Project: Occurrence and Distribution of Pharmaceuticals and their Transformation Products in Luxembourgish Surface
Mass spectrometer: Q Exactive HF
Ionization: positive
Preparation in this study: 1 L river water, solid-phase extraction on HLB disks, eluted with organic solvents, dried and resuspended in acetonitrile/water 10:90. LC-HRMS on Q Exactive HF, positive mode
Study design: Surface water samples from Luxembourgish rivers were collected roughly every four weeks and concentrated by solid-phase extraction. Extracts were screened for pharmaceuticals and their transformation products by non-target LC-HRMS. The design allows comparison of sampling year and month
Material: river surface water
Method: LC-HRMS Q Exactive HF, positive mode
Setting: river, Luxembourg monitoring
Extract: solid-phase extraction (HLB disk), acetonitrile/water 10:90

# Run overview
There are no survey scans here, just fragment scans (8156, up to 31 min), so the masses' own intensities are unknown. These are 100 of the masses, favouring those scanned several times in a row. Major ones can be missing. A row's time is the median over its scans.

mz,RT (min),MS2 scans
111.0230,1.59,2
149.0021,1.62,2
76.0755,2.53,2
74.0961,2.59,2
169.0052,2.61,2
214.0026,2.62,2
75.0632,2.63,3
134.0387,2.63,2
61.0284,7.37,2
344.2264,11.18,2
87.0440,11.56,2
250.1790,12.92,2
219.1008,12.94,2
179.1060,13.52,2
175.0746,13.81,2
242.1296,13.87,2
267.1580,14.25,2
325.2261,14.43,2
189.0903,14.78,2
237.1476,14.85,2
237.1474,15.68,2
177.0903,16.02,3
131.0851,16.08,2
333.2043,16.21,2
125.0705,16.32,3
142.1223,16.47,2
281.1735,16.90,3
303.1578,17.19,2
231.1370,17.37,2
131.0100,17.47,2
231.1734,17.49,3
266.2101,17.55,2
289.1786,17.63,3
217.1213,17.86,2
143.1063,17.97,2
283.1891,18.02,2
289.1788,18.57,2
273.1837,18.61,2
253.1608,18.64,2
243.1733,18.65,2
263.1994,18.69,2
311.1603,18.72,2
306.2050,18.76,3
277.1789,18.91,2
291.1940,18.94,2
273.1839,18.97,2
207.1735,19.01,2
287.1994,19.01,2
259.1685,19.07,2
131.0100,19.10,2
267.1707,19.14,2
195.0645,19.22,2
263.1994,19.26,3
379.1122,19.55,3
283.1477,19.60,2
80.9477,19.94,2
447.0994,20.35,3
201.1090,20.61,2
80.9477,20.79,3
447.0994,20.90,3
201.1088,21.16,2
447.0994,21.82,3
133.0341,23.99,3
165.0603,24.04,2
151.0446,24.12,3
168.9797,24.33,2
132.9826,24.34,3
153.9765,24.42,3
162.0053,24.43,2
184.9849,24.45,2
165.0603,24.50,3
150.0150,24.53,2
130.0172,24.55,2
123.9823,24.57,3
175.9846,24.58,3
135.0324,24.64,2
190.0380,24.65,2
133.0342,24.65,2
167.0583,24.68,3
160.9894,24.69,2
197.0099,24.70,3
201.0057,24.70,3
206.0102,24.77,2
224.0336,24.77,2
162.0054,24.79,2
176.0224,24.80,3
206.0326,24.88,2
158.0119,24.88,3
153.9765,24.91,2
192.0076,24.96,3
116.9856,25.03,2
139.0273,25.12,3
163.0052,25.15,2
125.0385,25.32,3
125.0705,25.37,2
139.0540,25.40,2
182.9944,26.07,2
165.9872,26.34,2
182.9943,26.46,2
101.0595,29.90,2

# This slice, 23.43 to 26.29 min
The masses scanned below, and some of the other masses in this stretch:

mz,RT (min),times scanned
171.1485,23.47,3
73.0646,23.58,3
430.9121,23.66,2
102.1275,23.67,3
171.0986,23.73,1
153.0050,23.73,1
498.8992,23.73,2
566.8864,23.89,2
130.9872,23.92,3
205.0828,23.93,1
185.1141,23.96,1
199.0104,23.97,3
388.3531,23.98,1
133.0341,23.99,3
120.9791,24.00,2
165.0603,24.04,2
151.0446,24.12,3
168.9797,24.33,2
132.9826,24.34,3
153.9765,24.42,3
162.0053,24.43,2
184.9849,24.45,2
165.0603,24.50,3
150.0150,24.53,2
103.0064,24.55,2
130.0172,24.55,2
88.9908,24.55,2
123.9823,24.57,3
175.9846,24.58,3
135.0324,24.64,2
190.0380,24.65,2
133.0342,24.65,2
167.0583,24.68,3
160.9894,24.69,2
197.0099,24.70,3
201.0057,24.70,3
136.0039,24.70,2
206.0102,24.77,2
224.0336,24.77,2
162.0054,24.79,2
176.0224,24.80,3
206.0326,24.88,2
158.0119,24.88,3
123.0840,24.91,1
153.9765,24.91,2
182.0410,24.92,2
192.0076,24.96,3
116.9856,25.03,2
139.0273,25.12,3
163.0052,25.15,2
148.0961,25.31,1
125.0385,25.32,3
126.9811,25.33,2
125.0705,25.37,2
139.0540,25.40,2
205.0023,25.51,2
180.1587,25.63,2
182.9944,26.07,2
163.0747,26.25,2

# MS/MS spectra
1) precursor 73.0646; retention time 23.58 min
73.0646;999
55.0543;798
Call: C4H9O+; most likely C4H8O as [M+H]+. No structure assigned. Confidence 0.95. Class: Organooxygen compounds.
Chance of each structure for C4H8O [M+H]+: 0.47 Butanone, CCC(C)=O; 0.11 2-methylpropanal, CC(C)C=O; 0.42 not listed
Assigned peaks: 55.0543 C4H7+; 73.0646 precursor

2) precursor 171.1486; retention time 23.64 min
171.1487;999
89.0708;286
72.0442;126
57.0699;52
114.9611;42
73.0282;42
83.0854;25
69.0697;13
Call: Likely 3-Cyclohexyl-1,1-dimethylurea, CN(C)C(=O)NC1CCCCC1 (C9H18N2O, [M+H]+). Confidence 0.73.
Chance of each structure for C9H18N2O [M+H]+: 0.73 3-Cyclohexyl-1,1-dimethylurea, CN(C)C(=O)NC1CCCCC1; 0.27 not listed
Assigned peaks: 57.0699 C4H9+; 69.0697 C5H9+; 72.0442 C3H6NO+; 83.0854 C6H11+ (piece *C1CCCCC1); 89.0708 C3H9N2O+; 171.1487 precursor

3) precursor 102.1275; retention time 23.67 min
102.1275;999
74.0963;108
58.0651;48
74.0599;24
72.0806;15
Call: Likely Triethylamine, CCN(CC)CC (C6H15N, [M+H]+). Confidence 0.76. Class: Organonitrogen compounds.
Chance of each structure for C6H15N [M+H]+: 0.76 Triethylamine, CCN(CC)CC; 0.24 not listed
Assigned peaks: 58.0651 C3H8N+; 72.0806 C4H10N+; 74.0963 C4H12N+; 102.1275 precursor

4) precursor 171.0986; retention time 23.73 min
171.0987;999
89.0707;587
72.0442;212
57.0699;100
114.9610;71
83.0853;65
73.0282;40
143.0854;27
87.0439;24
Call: Small ions: 57.0699 C4H9+.

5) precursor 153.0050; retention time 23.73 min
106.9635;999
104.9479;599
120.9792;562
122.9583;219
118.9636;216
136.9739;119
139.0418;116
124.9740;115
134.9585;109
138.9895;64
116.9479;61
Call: Likely inorganic or metal-containing ion. Confidence 0.80.

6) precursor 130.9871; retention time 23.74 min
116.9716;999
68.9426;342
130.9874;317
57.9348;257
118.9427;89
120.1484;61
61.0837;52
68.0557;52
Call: Likely inorganic or metal-containing ion. Confidence 0.80.

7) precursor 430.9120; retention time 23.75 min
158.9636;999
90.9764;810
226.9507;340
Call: Likely salt cluster ion. Confidence 0.80.

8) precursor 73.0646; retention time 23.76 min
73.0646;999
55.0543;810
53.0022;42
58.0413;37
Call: C4H9O+; most likely C4H8O as [M+H]+. No structure assigned. Confidence 0.95. Class: Organooxygen compounds.
Chance of each structure for C4H8O [M+H]+: 0.47 Butanone, CCC(C)=O; 0.11 2-methylpropanal, CC(C)C=O; 0.42 not listed
Assigned peaks: 55.0543 C4H7+; 73.0646 precursor

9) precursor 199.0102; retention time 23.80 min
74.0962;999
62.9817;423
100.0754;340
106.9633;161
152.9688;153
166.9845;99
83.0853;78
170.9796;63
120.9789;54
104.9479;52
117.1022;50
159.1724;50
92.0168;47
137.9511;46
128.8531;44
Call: Likely inorganic or metal-containing ion. Confidence 0.80.

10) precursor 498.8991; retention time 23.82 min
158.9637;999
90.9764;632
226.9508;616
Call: Likely salt cluster ion. Confidence 0.96.

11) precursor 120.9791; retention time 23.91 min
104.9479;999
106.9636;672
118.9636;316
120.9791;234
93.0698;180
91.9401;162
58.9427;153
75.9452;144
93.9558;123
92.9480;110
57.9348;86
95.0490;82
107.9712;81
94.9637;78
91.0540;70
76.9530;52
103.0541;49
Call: Likely inorganic or metal-containing ion. Confidence 0.80.

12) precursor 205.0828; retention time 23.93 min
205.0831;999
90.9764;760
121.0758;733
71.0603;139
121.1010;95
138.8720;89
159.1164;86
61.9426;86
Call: Small ions: 121.1010 C9H13+, 71.0603 C3H7N2+.

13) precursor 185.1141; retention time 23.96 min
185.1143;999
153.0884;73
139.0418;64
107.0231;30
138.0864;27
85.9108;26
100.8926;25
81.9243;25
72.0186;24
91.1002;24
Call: Ion formula probably C8H18NaO3+. This scan alone may not settle the call.

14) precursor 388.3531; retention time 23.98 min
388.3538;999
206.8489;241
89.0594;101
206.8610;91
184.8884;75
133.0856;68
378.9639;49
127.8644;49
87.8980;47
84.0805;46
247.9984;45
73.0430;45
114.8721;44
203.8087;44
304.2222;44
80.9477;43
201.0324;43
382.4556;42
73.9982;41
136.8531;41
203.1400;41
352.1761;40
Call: Small ions: 89.0594 C4H9O2+, 84.0805 C5H10N+.

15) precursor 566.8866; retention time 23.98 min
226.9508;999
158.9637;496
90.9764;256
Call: Likely salt cluster ion. Confidence 0.80.

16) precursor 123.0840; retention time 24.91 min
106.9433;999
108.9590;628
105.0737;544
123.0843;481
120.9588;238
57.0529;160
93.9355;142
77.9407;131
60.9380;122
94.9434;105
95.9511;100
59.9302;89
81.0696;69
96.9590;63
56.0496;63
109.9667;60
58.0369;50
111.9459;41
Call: Likely inorganic or metal-containing ion. Confidence 0.80.

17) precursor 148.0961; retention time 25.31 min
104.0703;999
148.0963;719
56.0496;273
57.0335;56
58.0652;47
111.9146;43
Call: Formula candidates: C6H14NO3+ 0.69. Under C6H14NO3+: peaks explained: 104.0703 C4H10NO2+, 58.0652 C3H8N+, 57.0335 C3H5O+, 56.0496 C3H6N+.

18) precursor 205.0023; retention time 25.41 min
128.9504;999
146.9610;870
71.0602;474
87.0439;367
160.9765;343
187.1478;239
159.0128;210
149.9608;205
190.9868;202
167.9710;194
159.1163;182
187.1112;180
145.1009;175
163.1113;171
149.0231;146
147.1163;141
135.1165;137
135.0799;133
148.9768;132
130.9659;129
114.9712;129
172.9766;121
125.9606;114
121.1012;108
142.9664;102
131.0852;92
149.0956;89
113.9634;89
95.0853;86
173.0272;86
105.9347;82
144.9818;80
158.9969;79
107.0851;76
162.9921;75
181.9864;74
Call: Reads as iron adduct ion (FeC5H11NO4+). Confidence 0.91.

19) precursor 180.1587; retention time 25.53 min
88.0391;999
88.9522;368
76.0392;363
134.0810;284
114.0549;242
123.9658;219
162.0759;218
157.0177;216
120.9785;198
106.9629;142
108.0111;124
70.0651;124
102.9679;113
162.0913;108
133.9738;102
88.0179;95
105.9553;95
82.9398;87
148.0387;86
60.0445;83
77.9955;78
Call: Not annotated.

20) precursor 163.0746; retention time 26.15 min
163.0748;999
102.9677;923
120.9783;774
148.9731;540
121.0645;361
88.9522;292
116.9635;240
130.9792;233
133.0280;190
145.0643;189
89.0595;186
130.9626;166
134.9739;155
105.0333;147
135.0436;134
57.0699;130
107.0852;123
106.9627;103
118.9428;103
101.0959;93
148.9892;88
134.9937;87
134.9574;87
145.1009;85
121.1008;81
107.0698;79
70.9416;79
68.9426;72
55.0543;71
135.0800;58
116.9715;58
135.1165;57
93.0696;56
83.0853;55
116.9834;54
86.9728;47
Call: Ion formula probably C10H11O2+. The call may need more than this one scan.

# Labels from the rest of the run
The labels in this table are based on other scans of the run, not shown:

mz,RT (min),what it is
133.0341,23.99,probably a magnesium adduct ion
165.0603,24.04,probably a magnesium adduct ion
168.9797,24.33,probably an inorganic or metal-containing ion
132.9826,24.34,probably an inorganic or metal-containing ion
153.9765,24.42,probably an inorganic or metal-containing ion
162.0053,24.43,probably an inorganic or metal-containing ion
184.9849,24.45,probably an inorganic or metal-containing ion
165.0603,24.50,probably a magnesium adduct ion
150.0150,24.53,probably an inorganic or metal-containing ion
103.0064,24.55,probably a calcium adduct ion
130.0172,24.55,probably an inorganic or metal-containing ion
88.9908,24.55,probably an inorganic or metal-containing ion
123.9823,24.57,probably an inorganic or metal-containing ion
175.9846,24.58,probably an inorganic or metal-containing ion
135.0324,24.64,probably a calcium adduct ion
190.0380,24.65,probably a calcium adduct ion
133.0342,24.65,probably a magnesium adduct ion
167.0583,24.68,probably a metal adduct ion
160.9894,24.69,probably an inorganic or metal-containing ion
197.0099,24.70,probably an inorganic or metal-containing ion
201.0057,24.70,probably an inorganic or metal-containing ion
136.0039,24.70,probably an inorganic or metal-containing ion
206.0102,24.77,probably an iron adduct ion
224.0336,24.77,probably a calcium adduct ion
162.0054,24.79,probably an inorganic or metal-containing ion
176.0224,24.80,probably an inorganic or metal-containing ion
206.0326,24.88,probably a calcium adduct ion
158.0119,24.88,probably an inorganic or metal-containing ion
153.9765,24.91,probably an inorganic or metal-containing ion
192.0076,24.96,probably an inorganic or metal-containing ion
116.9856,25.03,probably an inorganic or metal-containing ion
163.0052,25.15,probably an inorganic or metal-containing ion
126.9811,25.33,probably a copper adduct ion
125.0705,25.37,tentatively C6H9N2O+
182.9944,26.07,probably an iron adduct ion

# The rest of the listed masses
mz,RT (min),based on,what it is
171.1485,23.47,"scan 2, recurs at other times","likely 3-Cyclohexyl-1,1-dimethylurea, C9H18N2O [M+H]+ (perhaps background, or a peak's tail)"
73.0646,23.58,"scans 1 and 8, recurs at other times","probably C4H8O [M+H]+ (perhaps background, or a peak's tail)"
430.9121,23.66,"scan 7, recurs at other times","probably a salt cluster ion (perhaps background, or a peak's tail)"
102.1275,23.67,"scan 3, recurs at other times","likely Triethylamine, C6H15N [M+H]+, usually a lab contaminant (perhaps background, or a peak's tail)"
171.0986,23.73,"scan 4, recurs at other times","unlabelled (perhaps background, or a peak's tail)"
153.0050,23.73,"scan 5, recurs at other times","probably an inorganic or metal-containing ion (perhaps background, or a peak's tail)"
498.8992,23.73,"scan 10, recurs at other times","probably a salt cluster ion (perhaps background, or a peak's tail)"
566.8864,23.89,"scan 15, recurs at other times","probably a salt cluster ion (perhaps background, or a peak's tail)"
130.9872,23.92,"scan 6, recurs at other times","probably an inorganic or metal-containing ion (perhaps background, or a peak's tail)"
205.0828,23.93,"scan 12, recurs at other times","unlabelled (perhaps background, or a peak's tail)"
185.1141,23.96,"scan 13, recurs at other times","tentatively C8H18NaO3+ (perhaps background, or a peak's tail)"
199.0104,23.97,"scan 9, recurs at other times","probably an inorganic or metal-containing ion (perhaps background, or a peak's tail)"
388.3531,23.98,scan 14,unlabelled
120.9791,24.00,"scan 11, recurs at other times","probably an inorganic or metal-containing ion (perhaps background, or a peak's tail)"
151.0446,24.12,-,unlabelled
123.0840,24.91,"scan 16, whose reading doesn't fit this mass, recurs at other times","unlabelled (perhaps background, or a peak's tail)"
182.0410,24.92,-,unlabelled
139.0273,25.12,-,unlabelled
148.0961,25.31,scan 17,unlabelled
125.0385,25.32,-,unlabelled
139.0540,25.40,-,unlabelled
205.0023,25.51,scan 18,probably an iron adduct ion
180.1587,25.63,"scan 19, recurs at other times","unlabelled (perhaps background, or a peak's tail)"
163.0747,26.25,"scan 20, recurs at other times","tentatively C10H11O2+ (perhaps background, or a peak's tail)"